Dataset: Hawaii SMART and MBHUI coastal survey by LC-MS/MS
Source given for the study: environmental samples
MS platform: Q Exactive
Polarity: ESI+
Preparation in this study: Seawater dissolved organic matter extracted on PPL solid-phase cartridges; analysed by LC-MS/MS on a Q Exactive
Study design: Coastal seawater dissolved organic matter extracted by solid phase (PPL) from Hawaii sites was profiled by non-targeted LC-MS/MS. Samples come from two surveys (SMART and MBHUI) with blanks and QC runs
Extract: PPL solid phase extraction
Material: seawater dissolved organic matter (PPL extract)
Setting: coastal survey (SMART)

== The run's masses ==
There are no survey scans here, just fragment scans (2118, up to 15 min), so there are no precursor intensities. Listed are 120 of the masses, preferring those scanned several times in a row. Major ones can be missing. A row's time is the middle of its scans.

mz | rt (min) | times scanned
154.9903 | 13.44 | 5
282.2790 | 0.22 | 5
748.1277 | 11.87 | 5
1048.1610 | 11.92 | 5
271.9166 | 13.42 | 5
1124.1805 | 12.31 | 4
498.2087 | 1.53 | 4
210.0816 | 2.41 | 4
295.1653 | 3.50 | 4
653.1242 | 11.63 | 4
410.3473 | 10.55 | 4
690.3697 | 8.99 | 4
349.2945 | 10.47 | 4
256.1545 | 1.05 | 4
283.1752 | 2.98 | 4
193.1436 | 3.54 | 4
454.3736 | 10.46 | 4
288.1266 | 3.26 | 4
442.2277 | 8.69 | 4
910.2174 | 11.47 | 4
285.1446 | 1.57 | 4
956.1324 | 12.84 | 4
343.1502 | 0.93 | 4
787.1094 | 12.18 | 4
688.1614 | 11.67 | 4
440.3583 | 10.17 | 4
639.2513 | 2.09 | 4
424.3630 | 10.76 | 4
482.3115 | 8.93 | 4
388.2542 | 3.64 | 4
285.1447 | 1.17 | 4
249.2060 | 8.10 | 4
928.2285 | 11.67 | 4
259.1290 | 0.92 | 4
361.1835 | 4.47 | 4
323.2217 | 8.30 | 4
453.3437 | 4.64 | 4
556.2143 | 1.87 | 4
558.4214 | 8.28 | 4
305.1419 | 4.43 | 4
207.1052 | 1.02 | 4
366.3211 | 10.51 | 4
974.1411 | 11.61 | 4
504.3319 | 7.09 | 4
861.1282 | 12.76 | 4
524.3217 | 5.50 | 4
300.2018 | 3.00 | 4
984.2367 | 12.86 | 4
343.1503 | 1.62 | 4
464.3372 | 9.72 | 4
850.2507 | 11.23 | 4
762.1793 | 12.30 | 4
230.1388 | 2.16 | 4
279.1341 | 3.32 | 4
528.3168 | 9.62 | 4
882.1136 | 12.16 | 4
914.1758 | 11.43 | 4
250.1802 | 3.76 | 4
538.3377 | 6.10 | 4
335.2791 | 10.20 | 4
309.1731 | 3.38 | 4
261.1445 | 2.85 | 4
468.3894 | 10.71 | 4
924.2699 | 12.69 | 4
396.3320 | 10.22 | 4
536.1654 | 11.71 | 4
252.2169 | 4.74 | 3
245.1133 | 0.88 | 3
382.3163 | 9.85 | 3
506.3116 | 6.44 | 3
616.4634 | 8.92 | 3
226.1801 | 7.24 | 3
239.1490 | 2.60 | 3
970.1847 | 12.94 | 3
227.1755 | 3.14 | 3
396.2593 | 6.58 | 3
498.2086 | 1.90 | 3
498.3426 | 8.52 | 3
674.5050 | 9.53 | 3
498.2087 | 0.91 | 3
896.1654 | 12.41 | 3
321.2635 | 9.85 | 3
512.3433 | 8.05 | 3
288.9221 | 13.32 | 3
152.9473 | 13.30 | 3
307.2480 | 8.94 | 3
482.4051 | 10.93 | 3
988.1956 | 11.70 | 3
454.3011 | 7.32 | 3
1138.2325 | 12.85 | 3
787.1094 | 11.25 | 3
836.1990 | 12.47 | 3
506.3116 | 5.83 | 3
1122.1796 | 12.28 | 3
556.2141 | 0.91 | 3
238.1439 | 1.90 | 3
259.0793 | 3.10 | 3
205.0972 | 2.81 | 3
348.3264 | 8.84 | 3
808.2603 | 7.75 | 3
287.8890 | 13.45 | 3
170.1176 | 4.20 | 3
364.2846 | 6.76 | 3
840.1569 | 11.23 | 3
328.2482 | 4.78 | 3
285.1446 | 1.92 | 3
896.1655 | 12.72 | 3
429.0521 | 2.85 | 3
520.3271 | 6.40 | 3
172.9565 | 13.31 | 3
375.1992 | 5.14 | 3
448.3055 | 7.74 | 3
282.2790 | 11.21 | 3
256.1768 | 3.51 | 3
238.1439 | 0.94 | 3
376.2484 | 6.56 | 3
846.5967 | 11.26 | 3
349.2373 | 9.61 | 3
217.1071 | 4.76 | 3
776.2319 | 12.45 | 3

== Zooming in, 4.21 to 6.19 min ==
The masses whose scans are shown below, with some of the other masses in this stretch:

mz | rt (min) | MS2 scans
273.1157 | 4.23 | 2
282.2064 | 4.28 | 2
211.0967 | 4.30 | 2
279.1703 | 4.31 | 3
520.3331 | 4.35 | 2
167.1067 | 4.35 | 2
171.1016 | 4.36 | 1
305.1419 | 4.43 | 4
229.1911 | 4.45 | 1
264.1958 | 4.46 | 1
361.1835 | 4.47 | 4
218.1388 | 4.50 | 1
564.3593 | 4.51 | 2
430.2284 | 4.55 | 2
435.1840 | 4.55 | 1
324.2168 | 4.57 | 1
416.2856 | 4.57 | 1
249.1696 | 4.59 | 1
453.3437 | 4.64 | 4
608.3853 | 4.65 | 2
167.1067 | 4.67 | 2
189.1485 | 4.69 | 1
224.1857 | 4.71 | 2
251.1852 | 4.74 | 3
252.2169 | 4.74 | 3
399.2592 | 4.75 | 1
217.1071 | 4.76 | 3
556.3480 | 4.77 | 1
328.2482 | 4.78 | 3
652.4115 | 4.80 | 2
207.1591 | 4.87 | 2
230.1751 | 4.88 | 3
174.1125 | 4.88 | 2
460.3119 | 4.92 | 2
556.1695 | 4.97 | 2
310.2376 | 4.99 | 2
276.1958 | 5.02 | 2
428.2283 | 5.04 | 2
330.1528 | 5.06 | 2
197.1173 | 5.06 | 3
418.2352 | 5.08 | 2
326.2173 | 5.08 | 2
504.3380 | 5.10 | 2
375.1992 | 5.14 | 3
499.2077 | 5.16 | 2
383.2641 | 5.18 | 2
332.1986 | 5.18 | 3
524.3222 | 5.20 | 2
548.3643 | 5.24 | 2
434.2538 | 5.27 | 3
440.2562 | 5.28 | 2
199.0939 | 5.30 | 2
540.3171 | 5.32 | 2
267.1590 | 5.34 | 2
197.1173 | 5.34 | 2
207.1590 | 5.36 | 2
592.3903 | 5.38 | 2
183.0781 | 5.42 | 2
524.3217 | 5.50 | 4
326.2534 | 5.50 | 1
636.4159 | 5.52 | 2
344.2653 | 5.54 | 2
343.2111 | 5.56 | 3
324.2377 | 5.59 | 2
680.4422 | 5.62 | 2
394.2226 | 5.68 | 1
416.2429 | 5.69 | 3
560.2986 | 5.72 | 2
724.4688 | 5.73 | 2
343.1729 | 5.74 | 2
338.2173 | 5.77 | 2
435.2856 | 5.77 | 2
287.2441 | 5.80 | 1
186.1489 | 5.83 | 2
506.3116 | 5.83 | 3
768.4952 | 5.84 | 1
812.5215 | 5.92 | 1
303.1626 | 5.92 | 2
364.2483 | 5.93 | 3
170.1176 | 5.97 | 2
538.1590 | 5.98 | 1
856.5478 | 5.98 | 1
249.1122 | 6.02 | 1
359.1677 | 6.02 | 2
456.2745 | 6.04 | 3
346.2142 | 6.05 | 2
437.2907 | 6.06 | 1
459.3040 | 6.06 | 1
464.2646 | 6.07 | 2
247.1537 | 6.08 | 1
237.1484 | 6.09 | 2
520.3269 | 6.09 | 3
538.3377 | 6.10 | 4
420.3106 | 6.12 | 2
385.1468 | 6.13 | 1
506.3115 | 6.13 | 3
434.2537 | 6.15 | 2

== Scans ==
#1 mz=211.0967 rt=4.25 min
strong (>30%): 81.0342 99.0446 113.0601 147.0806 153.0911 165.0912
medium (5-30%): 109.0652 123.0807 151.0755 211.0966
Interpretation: Composition C11H15O4+; not identified further. Confidence 1.00.
Fragment ions: 211.0966 C11H15O4+ precursor; 165.0912 C10H13O2+ (CH2O2 lost); 153.0911 C9H13O2+ (C2H2O2 lost); 151.0755 C9H11O2+ (C2H4O2 lost); 147.0806 C10H11O+ (CH2O2 + H2O lost); 123.0807 C8H11O+ (C3H4O3 lost); 113.0601 C6H9O2+ (C5H6O2 lost); 109.0652 C7H9O+; 99.0446 C5H7O2+; 81.0342 C5H5O+

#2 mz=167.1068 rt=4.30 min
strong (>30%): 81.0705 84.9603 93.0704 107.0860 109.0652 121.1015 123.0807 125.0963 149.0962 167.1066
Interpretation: Composition C10H15O2+; not identified further. Confidence 1.00.
Fragment ions: 167.1066 C10H15O2+ precursor; 149.0962 C10H13O+ (H2O lost); 125.0963 C8H13O+ (C2H2O lost); 123.0807 C8H11O+ (C2H4O lost); 121.1015 C9H13+ (CH2O2 lost); 109.0652 C7H9O+ (C3H6O lost); 107.0860 C8H11+ (C2H4O2 lost); 93.0704 C7H9+ (C3H6O2 lost); 81.0705 C6H9+ (C4H6O2 lost)

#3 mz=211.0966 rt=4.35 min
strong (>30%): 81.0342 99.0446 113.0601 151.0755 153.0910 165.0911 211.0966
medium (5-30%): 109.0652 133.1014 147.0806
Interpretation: Ion C11H15O4+, likely [M+H]+ of C11H14O4; structure open. Confidence 0.95.
Fragment ions: 211.0966 C11H15O4+ precursor; 165.0911 C10H13O2+ (CH2O2 lost); 153.0910 C9H13O2+ (C2H2O2 lost); 151.0755 C9H11O2+ (C2H4O2 lost); 147.0806 C10H11O+ (CH2O2 + H2O lost); 133.1014 C10H13+ (CH2O4 lost); 113.0601 C6H9O2+ (C5H6O2 lost); 109.0652 C7H9O+; 99.0446 C5H7O2+; 81.0342 C5H5O+

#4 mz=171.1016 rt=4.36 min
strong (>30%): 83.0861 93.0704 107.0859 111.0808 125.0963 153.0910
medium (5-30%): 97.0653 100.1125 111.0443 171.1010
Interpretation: Ion C9H15O3+, likely [M+H]+ of C9H14O3; structure open. Confidence 0.90.
Fragment ions: 171.1010 C9H15O3+ precursor; 153.0910 C9H13O2+ (H2O lost); 125.0963 C8H13O+ (CH2O2 lost); 111.0808 C7H11O+ (C2H4O2 lost); 111.0443 C6H7O2+ (C3H8O lost); 107.0859 C8H11+ (CH2O2 + H2O lost); 97.0653 C6H9O+ (C3H6O2 lost); 93.0704 C7H9+ (C2H6O3 lost); 83.0861 C6H11+ (C3H4O3 lost)

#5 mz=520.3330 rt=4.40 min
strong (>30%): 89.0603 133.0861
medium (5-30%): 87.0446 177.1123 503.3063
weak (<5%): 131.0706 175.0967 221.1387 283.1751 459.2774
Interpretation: C22H46O12, seen as [M+NH4]+. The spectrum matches undecaethylene glycol, C(COCCOCCOCCOCCO)OCCOCCOCCOCCOCCOCCO (MSI level 2).
Fragment ions: 503.3063 C22H47O12+ (NH3 lost); 221.1387 C10H21O5+ (*CCOCCOCCOCCOCCO); 177.1123 C8H17O4+ (*CCOCCOCCOCCO); 175.0967 C8H15O4+; 133.0861 C6H13O3+ (*CCOCCOCCO); 131.0706 C6H11O3+; 89.0603 C4H9O2+ (*CCOCCO); 87.0446 C4H7O2+

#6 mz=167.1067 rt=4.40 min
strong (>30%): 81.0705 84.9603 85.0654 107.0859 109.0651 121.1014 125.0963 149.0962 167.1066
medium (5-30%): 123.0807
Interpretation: Composition C10H15O2+; not identified further. Confidence 1.00.
Fragment ions: 167.1066 C10H15O2+ precursor; 149.0962 C10H13O+ (H2O lost); 125.0963 C8H13O+ (C2H2O lost); 123.0807 C8H11O+ (C2H4O lost); 121.1014 C9H13+ (CH2O2 lost); 109.0651 C7H9O+ (C3H6O lost); 107.0859 C8H11+ (C2H4O2 lost); 85.0654 C5H9O+ (C5H6O lost); 81.0705 C6H9+ (C4H6O2 lost)

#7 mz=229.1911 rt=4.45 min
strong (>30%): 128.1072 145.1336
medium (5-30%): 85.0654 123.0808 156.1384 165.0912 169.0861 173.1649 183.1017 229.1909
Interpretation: Ion C12H25N2O2+, likely [M+H]+ of C12H24N2O2; structure open. Confidence 0.97.
Fragment ions: 229.1909 C12H25N2O2+ precursor; 173.1649 C9H21N2O+ (C3H4O lost); 156.1384 C9H18NO+ (C3H7NO lost); 145.1336 C7H17N2O+ (C5H8O lost); 128.1072 C7H14NO+; 123.0808 C8H11O+; 85.0654 C5H9O+

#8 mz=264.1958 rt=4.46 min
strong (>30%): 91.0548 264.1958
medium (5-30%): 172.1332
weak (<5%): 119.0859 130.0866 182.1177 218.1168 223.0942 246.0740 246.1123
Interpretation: Composition C16H26NO2+; not identified further. Confidence 1.00.
Fragment ions: 264.1958 C16H26NO2+ precursor; 182.1177 C10H16NO2+ (C6H10 lost); 172.1332 C9H18NO2+ (C7H8 lost); 130.0866 C6H12NO2+; 119.0859 C9H11+; 91.0548 C7H7+

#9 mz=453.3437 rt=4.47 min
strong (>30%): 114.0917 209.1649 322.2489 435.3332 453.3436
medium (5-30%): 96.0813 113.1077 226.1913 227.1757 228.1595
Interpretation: Composition C24H45N4O4+; not identified further. Confidence 0.99.
Fragment ions: 453.3436 C24H45N4O4+ precursor; 435.3332 C24H43N4O3+ (H2O lost); 322.2489 C18H32N3O2+; 228.1595 C12H22NO3+; 227.1757 C12H23N2O2+; 226.1913 C12H24N3O+; 209.1649 C12H21N2O+; 114.0917 C6H12NO+; 113.1077 C6H13N2+; 96.0813 C6H10N+

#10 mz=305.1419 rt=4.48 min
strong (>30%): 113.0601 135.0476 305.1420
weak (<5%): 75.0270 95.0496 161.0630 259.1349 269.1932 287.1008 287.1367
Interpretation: Best ion formula, uncertain: C14H25O5S+. Confidence 0.76.
Fragment ions: 305.1420 C14H25O5S+ precursor; 161.0630 C7H13O2S+; 135.0476 C5H11O2S+; 113.0601 C6H9O2+

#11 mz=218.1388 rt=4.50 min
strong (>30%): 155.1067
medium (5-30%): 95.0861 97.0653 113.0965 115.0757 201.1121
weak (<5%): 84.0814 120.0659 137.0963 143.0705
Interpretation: Composition C10H20NO4+; not identified further. Confidence 1.00.
Fragment ions: 201.1121 C10H17O4+ (NH3 lost); 155.1067 C9H15O2+ (CH5NO2 lost); 115.0757 C6H11O2+; 113.0965 C7H13O+; 97.0653 C6H9O+; 95.0861 C7H11+

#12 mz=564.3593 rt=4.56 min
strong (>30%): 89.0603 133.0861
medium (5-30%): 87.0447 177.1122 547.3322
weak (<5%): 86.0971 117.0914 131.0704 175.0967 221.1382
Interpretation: Putatively dodecaethylene glycol (C24H50O13, [M+NH4]+): OCCOCCOCCOCCOCCOCCOCCOCCOCCOCCOCCOCCO.
Fragment ions: 547.3322 C24H51O13+ (NH3 lost); 221.1382 C10H21O5+ (*CCOCCOCCOCCOCCO); 177.1122 C8H17O4+ (*CCOCCOCCOCCO); 175.0967 C8H15O4+; 133.0861 C6H13O3+ (*CCOCCOCCO); 131.0704 C6H11O3+; 117.0914 C6H13O2+; 89.0603 C4H9O2+ (*CCOCCO); 87.0447 C4H7O2+

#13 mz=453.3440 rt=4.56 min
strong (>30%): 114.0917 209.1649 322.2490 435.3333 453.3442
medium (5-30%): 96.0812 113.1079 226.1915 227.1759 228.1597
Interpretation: Composition C24H45N4O4+; not identified further. Confidence 0.99.
Fragment ions: 453.3442 C24H45N4O4+ precursor; 435.3333 C24H43N4O3+ (H2O lost); 322.2490 C18H32N3O2+; 228.1597 C12H22NO3+; 227.1759 C12H23N2O2+; 226.1915 C12H24N3O+; 209.1649 C12H21N2O+; 114.0917 C6H12NO+; 113.1079 C6H13N2+; 96.0812 C6H10N+

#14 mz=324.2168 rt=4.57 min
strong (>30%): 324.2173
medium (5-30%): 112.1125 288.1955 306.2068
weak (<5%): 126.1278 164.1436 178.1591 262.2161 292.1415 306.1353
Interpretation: Composition C18H30NO4+; not identified further. Confidence 0.99.
Fragment ions: 324.2173 C18H30NO4+ precursor; 306.2068 C18H28NO3+ (H2O lost); 178.1591 C12H20N+; 164.1436 C11H18N+; 126.1278 C8H16N+; 112.1125 C7H14N+

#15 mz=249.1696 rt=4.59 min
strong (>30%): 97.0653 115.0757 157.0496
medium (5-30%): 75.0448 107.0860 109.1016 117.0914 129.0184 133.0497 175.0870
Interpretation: Ion C12H25O5+, likely [M+H]+ of C12H24O5; structure open. Confidence 0.95.
Fragment ions: 133.0497 C5H9O4+; 117.0914 C6H13O2+; 115.0757 C6H11O2+; 109.1016 C8H13+; 107.0860 C8H11+; 97.0653 C6H9O+; 75.0448 C3H7O2+

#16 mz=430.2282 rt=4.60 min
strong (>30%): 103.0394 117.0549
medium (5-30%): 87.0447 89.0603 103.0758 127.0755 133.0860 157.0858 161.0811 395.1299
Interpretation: Ion C17H36NO11+, likely [M+NH4]+ of C17H32O11; structure open. Confidence 0.96.
Fragment ions: 161.0811 C7H13O4+; 157.0858 C8H13O3+; 133.0860 C6H13O3+; 127.0755 C7H11O2+; 117.0549 C5H9O3+; 103.0758 C5H11O2+; 103.0394 C4H7O3+; 89.0603 C4H9O2+; 87.0447 C4H7O2+
Ranked candidates for C17H32O11 [M+NH4]+: 0.44 COC(=O)COCCOCCOCCOCCOCCOCCOCC(=O)O; 0.56 something else

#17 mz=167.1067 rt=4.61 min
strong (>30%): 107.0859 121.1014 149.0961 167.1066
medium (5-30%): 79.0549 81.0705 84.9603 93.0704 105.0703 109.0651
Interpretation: Composition C10H15O2+; not identified further. Confidence 1.00.
Fragment ions: 167.1066 C10H15O2+ precursor; 149.0961 C10H13O+ (H2O lost); 121.1014 C9H13+ (CH2O2 lost); 109.0651 C7H9O+ (C3H6O lost); 107.0859 C8H11+ (C2H4O2 lost); 105.0703 C8H9+ (C2H6O2 lost); 93.0704 C7H9+ (C3H6O2 lost); 81.0705 C6H9+ (C4H6O2 lost); 79.0549 C6H7+ (C4H8O2 lost)

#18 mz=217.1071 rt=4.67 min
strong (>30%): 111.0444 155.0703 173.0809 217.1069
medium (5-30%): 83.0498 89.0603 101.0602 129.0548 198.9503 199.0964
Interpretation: Composition C10H17O5+; not identified further. Confidence 0.99.
Fragment ions: 217.1069 C10H17O5+ precursor; 199.0964 C10H15O4+ (H2O lost); 173.0809 C8H13O4+ (C2H4O lost); 155.0703 C8H11O3+ (C2H6O2 lost); 129.0548 C6H9O3+ (C4H8O2 lost); 111.0444 C6H7O2+; 101.0602 C5H9O2+; 89.0603 C4H9O2+; 83.0498 C5H7O+

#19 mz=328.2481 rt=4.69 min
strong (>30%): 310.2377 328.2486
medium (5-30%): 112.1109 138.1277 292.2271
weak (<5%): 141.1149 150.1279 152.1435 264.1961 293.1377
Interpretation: Ion C18H34NO4+, likely [M+H]+ of C18H33NO4; structure open. Confidence 0.83.
Fragment ions: 328.2486 C18H34NO4+ precursor; 310.2377 C18H32NO3+ (H2O lost); 292.2271 C18H30NO2+ (2 H2O lost); 138.1277 C9H16N+

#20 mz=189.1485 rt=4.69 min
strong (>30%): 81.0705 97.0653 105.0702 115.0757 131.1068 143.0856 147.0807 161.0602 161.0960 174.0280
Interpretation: Small ions: 131.1068 C7H15O2+, 115.0757 C6H11O2+.

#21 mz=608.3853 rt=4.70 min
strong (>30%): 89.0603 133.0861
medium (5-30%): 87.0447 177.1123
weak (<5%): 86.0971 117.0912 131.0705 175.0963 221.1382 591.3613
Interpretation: Level 3: C26H54O14 | [M+NH4]+ | HO-PEG13-OH or isomer | OCCOCCOCCOCCOCCOCCOCCOCCOCCOCCOCCOCCOCCO.
Fragment ions: 221.1382 C10H21O5+; 177.1123 C8H17O4+; 133.0861 C6H13O3+; 117.0912 C6H13O2+; 89.0603 C4H9O2+; 87.0447 C4H7O2+

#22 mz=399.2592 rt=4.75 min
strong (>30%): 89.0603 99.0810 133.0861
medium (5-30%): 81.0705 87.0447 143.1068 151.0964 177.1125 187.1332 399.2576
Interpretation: Ion C18H39O9+, likely [M+H]+ of C18H38O9; structure open. Confidence 0.97.
Fragment ions: 399.2576 C18H39O9+ precursor; 187.1332 C10H19O3+; 177.1125 C8H17O4+; 151.0964 C6H15O4+; 143.1068 C8H15O2+; 133.0861 C6H13O3+; 99.0810 C6H11O+; 89.0603 C4H9O2+; 87.0447 C4H7O2+; 81.0705 C6H9+
Ranked candidates for C18H38O9 [M+H]+: 0.08 CCC(CO)(COCCOCCOCCO)COCCOCCOCCO (in silico); 0.05 CCC(COCCOCCO)(COCCOCCO)COCCOCCO; 0.87 something else

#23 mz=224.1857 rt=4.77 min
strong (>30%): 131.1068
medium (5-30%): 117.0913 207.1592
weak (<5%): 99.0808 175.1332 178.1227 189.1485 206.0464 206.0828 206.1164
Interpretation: Ion C10H26NO4+, likely [M+NH4]+ of C10H22O4; structure open. Confidence 0.98.
Fragment ions: 207.1592 C10H23O4+ (NH3 lost); 131.1068 C7H15O2+; 117.0913 C6H13O2+
Ranked candidates for C10H22O4 [M+NH4]+: 0.08 COCC(C)OCC(C)OCC(C)O; 0.07 3-[3-(3-methoxypropoxy)propoxy]propan-1-ol, COCCCOCCCOCCCO; 0.07 1-[1-(2-methoxypropoxy)propan-2-yloxy]propan-2-ol, COC(C)COCC(C)OCC(C)O; 0.03 1-[2-(2-methoxypropoxy)propoxy]propan-2-ol, COC(C)COC(C)COCC(C)O; 0.75 something else

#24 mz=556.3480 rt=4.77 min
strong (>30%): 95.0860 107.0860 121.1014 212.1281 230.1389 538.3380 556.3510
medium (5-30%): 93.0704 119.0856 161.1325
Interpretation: Composition C29H50NO9+; not identified further. Confidence 0.97.
Fragment ions: 556.3510 C29H50NO9+ precursor; 538.3380 C29H48NO8+ (H2O lost); 230.1389 C11H20NO4+; 212.1281 C11H18NO3+; 161.1325 C12H17+; 121.1014 C9H13+; 119.0856 C9H11+; 107.0860 C8H11+; 95.0860 C7H11+; 93.0704 C7H9+

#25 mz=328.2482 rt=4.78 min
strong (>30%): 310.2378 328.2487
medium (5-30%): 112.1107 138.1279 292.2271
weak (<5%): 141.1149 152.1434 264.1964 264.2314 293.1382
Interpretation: Level 3: related to FA 18:3;O2, with +H3N (+17.0265 Da). That gives C18H34NO4+. Reads as ammonia added, most simply the ammonium adduct of the same compound. The scaffold is a hypothesis.
Fragment ions: 328.2487 C18H34NO4+ precursor; 310.2378 C18H32NO3+ (H2O lost); 292.2271 C18H30NO2+ (2 H2O lost); 152.1434 C10H18N+

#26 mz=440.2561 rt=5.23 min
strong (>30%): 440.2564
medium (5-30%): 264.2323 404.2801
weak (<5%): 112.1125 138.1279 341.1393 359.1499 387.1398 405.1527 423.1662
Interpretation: Precursor loses HCl to 404.2801. Small ions: 138.1279 C9H16N+, 112.1125 C7H14N+.

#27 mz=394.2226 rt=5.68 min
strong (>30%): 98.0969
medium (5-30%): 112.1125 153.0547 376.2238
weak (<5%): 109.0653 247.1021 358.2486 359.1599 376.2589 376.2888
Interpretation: Composition C21H32NO6+; not identified further. Confidence 0.99.
Fragment ions: 153.0547 C8H9O3+; 112.1125 C7H14N+; 109.0653 C7H9O+; 98.0969 C6H12N+

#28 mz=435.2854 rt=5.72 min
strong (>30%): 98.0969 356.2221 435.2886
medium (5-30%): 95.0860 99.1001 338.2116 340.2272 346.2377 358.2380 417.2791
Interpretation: Composition C24H39N2O5+; not identified further. Confidence 0.93.
Fragment ions: 435.2886 C24H39N2O5+ precursor; 358.2380 C22H32NO3+ (C2H7NO2 lost); 356.2221 C22H30NO3+; 346.2377 C21H32NO3+ (C3H7NO2 lost); 340.2272 C22H30NO2+; 338.2116 C22H28NO2+; 98.0969 C6H12N+; 95.0860 C7H11+

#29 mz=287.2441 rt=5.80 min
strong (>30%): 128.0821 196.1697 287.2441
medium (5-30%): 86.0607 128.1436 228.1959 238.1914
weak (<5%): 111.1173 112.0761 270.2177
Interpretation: Ion C14H31N4O2+, likely [M+H]+ of C14H30N4O2; structure open. Confidence 0.77.
Fragment ions: 287.2441 C14H31N4O2+ precursor; 238.1914 C13H24N3O+; 228.1959 C13H26NO2+ (CH5N3 lost); 196.1697 C12H22NO+ (C2H9N3O lost); 128.1436 C8H18N+; 128.0821 C5H10N3O+; 86.0607 C4H8NO+

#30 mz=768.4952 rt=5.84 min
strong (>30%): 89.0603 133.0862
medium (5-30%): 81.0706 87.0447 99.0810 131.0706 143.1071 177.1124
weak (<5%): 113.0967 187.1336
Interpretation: Ion C34H74NO17+, likely [M+NH4]+ of C34H70O17; structure open. Confidence 0.92.
Fragment ions: 177.1124 C8H17O4+; 143.1071 C8H15O2+; 133.0862 C6H13O3+; 131.0706 C6H11O3+; 113.0967 C7H13O+; 99.0810 C6H11O+; 89.0603 C4H9O2+; 87.0447 C4H7O2+; 81.0706 C6H9+
Ranked candidates for C34H70O17 [M+NH4]+: 0.07 CCC(CO)(COCCOCCOCCOCCOCCOCCOCCO)COCCOCCOCCOCCOCCOCCOCCO (in silico); 0.04 CCC(COCCOCCOCCOCCO)(COCCOCCOCCOCCOCCO)COCCOCCOCCOCCOCCO (in silico); 0.89 something else

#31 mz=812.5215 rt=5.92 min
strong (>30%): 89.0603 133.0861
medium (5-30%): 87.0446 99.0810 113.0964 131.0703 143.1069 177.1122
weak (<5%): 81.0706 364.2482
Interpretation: Ion C36H78NO18+, likely [M+NH4]+ of C36H74O18; structure open. Confidence 0.91.
Fragment ions: 364.2482 C21H34NO4+; 177.1122 C8H17O4+; 143.1069 C8H15O2+; 133.0861 C6H13O3+; 131.0703 C6H11O3+; 113.0964 C7H13O+; 99.0810 C6H11O+; 89.0603 C4H9O2+; 87.0446 C4H7O2+; 81.0706 C6H9+

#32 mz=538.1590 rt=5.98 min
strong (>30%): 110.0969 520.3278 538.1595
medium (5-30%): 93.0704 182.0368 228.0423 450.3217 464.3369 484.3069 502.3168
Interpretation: Small ions: 110.0969 C7H12N+, 93.0704 C7H9+.

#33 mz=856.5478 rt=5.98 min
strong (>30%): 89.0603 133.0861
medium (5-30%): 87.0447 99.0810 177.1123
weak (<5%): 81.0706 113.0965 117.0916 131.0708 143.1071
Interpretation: Best ion formula, uncertain: C38H82NO19+. Confidence 0.66.
Fragment ions: 177.1123 C8H17O4+; 143.1071 C8H15O2+; 133.0861 C6H13O3+; 131.0708 C6H11O3+; 113.0965 C7H13O+; 99.0810 C6H11O+; 89.0603 C4H9O2+; 87.0447 C4H7O2+; 81.0706 C6H9+
Ranked candidates for C38H78O19 [M+NH4]+: 0.08 CCC(CO)(COCCOCCOCCOCCOCCOCCOCCOCCO)COCCOCCOCCOCCOCCOCCOCCOCCO (in silico); 0.04 OCCOCCOCCOCCOCCOCCOCCOCCOCCCCOCCOCCOCCOCCOCCOCCOCCOCCOCCO; 0.88 something else

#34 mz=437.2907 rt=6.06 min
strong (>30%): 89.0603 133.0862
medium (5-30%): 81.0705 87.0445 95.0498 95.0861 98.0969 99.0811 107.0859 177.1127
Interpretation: Small ions: 133.0862 C6H13O3+, 107.0859 C8H11+, 99.0811 C6H11O+, 98.0969 C6H12N+, 95.0861 C7H11+, 95.0498 C6H7O+, 89.0603 C4H9O2+, 87.0445 C4H7O2+, 81.0705 C6H9+. Commonly read as 133.0862 (polyethylene glycol unit), 89.0603 (polyethylene glycol unit), though other structures fit.

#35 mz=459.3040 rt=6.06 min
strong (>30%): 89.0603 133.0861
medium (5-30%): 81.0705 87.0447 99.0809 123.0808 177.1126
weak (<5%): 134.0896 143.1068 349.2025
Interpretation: Small ions: 133.0861 C6H13O3+, 123.0808 C8H11O+, 99.0809 C6H11O+, 89.0603 C4H9O2+, 87.0447 C4H7O2+, 81.0705 C6H9+. Commonly read as 133.0861 (polyethylene glycol unit), 89.0603 (polyethylene glycol unit), though other structures fit.

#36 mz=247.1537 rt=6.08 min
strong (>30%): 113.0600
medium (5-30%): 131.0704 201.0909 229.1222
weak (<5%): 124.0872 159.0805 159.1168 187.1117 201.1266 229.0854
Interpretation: Ion C12H23O5+, likely [M+H]+ of C12H22O5; structure open. Confidence 0.77.
Fragment ions: 131.0704 C6H11O3+; 113.0600 C6H9O2+

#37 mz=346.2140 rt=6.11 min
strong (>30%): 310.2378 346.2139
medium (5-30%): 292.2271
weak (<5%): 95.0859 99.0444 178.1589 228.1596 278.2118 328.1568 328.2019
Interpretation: Precursor loses HCl to 310.2378. Small ions: 95.0859 C7H11+.

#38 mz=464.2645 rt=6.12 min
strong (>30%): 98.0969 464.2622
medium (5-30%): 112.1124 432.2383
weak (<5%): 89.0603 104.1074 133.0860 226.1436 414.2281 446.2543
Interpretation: Composition C25H38NO7+; not identified further. Confidence 0.99.
Fragment ions: 464.2622 C25H38NO7+ precursor; 446.2543 C25H36NO6+ (H2O lost); 432.2383 C24H34NO6+ (CH4O lost); 112.1124 C7H14N+; 98.0969 C6H12N+

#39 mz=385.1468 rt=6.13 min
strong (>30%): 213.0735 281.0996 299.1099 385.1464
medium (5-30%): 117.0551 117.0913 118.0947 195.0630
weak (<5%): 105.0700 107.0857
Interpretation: Ion C16H26NaO9+, likely [M+Na]+ of C16H26O9; structure open. Confidence 0.97.
Fragment ions: 385.1464 C16H26NaO9+ precursor; 299.1099 C12H20NaO7+ (C4H6O2 lost); 281.0996 C12H18NaO6+; 213.0735 C8H14NaO5+; 195.0630 C8H12NaO4+; 117.0913 C6H13O2+; 117.0551 C5H9O3+; 107.0857 C8H11+; 105.0700 C8H9+
Ranked candidates for C16H26O9 [M+Na]+: 0.46 CC(O)CC(=O)OC(C)CC(=O)OC(C)CC(=O)OC(C)CC(=O)O; 0.04 CCC(O)C(=O)OC(CC)C(=O)OC(CC)C(=O)OC(CC)C(=O)O; 0.50 something else

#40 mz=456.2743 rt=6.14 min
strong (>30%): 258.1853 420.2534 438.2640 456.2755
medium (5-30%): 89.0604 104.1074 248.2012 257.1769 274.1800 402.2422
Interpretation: Composition C27H38NO5+; not identified further. Confidence 0.91.
Fragment ions: 456.2755 C27H38NO5+ precursor; 438.2640 C27H36NO4+ (H2O lost); 420.2534 C27H34NO3+ (2 H2O lost); 402.2422 C24H34O5+•; 274.1800 C17H24NO2+; 258.1853 C17H24NO+; 248.2012 C16H26NO+; 104.1074 C5H14NO+

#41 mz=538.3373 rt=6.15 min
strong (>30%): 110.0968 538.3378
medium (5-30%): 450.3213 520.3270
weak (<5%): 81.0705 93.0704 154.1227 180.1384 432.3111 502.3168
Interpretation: Composition C29H48NO8+; not identified further. Confidence 0.94.
Fragment ions: 538.3378 C29H48NO8+ precursor; 520.3270 C29H46NO7+ (H2O lost); 502.3168 C29H44NO6+ (2 H2O lost); 450.3213 C26H44NO5+ (C3H4O3 lost); 432.3111 C26H42NO4+; 180.1384 C11H18NO+; 110.0968 C7H12N+; 93.0704 C7H9+

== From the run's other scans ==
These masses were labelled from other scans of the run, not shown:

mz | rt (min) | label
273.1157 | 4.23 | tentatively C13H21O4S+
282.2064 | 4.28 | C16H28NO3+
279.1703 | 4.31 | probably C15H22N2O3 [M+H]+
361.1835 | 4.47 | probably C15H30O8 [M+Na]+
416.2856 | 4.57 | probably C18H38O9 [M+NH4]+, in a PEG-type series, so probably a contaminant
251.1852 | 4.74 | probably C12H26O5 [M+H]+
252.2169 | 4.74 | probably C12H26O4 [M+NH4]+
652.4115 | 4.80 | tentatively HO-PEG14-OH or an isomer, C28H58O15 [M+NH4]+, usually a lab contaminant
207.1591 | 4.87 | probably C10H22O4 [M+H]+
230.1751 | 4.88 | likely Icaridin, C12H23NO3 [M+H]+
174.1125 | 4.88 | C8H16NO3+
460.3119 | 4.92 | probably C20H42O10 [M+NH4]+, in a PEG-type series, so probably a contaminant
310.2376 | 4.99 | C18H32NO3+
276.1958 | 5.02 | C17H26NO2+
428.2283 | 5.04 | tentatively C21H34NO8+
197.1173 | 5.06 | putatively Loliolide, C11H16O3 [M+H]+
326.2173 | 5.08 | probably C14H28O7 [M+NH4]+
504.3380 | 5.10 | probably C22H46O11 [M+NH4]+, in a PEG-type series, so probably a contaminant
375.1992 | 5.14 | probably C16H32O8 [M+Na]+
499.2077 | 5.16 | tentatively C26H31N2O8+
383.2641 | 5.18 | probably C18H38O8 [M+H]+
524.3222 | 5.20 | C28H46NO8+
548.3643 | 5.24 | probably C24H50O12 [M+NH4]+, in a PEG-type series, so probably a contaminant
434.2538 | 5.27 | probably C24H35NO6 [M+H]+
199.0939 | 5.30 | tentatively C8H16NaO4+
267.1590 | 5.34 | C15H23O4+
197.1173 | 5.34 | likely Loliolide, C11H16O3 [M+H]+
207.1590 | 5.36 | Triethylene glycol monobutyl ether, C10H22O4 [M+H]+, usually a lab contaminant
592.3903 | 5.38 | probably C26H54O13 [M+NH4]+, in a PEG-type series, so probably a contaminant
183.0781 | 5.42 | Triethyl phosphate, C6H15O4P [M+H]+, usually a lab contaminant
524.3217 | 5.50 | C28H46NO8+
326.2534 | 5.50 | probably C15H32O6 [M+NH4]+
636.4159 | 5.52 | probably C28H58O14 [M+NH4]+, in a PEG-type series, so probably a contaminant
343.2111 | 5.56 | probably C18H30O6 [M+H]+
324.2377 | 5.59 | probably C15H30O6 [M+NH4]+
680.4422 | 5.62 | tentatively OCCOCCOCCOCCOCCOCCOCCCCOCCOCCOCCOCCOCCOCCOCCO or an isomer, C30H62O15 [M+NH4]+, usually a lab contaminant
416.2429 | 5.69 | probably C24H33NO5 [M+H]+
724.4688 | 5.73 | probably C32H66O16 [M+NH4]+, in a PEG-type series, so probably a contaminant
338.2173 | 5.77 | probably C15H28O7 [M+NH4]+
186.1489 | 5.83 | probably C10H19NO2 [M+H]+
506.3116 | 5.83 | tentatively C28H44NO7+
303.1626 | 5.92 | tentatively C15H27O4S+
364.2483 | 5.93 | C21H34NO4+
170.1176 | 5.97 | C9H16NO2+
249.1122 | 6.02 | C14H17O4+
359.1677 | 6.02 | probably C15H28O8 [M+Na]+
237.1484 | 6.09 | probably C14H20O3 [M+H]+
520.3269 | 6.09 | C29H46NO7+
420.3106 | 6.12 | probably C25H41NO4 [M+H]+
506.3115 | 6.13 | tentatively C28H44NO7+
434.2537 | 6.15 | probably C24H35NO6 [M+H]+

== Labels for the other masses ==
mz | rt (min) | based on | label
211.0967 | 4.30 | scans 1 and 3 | probably C11H14O4 [M+H]+
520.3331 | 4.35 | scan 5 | putatively undecaethylene glycol, C22H46O12 [M+NH4]+, usually a lab contaminant
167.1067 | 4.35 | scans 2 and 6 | C10H15O2+
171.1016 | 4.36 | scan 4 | probably C9H14O3 [M+H]+
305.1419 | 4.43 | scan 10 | tentatively C14H25O5S+
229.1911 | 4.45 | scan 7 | probably C12H24N2O2 [M+H]+
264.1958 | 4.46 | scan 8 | C16H26NO2+
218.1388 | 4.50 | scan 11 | C10H20NO4+
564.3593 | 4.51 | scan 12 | putatively dodecaethylene glycol, C24H50O13 [M+NH4]+, usually a lab contaminant
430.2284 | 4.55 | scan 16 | probably C17H32O11 [M+NH4]+, in a PEG-type series, so probably a contaminant
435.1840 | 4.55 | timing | probably [M+Na]+ of the molecule that gives 430.2284 (C17H32O11), in a PEG-type series, so probably a contaminant
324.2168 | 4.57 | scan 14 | C18H30NO4+
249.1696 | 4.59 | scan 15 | probably C12H24O5 [M+H]+
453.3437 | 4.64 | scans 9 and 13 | C24H45N4O4+
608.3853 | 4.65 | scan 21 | tentatively HO-PEG13-OH or an isomer, C26H54O14 [M+NH4]+, usually a lab contaminant
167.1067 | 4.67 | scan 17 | C10H15O2+
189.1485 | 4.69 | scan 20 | unknown
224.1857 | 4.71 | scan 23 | probably C10H22O4 [M+NH4]+
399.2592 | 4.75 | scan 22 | probably C18H38O9 [M+H]+
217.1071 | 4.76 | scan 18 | C10H17O5+
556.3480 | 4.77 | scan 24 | C29H50NO9+
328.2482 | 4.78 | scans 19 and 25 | probably C18H33NO4 [M+H]+
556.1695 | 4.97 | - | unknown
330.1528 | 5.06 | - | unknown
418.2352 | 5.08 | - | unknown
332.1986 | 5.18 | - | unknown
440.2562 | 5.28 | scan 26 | unknown
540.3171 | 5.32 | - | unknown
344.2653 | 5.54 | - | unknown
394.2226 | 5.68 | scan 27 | C21H32NO6+
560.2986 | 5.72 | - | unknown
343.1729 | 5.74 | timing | probably [M+Na]+ of the molecule that gives 338.2173 (C15H28O7)
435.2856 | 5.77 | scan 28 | C24H39N2O5+
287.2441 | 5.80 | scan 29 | probably C14H30N4O2 [M+H]+
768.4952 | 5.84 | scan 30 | probably C34H70O17 [M+NH4]+, in a PEG-type series, so probably a contaminant
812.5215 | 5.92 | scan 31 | probably C36H74O18 [M+NH4]+, in a PEG-type series, so probably a contaminant
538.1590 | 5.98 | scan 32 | unknown
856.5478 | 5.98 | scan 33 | tentatively C38H82NO19+, in a PEG-type series, so probably a contaminant
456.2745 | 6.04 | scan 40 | C27H38NO5+
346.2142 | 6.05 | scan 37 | unknown
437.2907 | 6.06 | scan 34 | unknown
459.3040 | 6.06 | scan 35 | unknown
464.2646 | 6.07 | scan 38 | C25H38NO7+
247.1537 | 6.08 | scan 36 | probably C12H22O5 [M+H]+
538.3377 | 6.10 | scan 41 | C29H48NO8+
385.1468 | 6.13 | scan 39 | probably C16H26O9 [M+Na]+

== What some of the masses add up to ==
- At 4.55 min, 2 masses probably come from one molecule, C17H32O11, in a PEG-type series, so probably a contaminant: 430.2284 [M+NH4]+ and 435.1840 [M+Na]+.
- At 5.77 min, 2 masses probably come from one molecule, C15H28O7: 338.2173 [M+NH4]+ and 343.1729 [M+Na]+.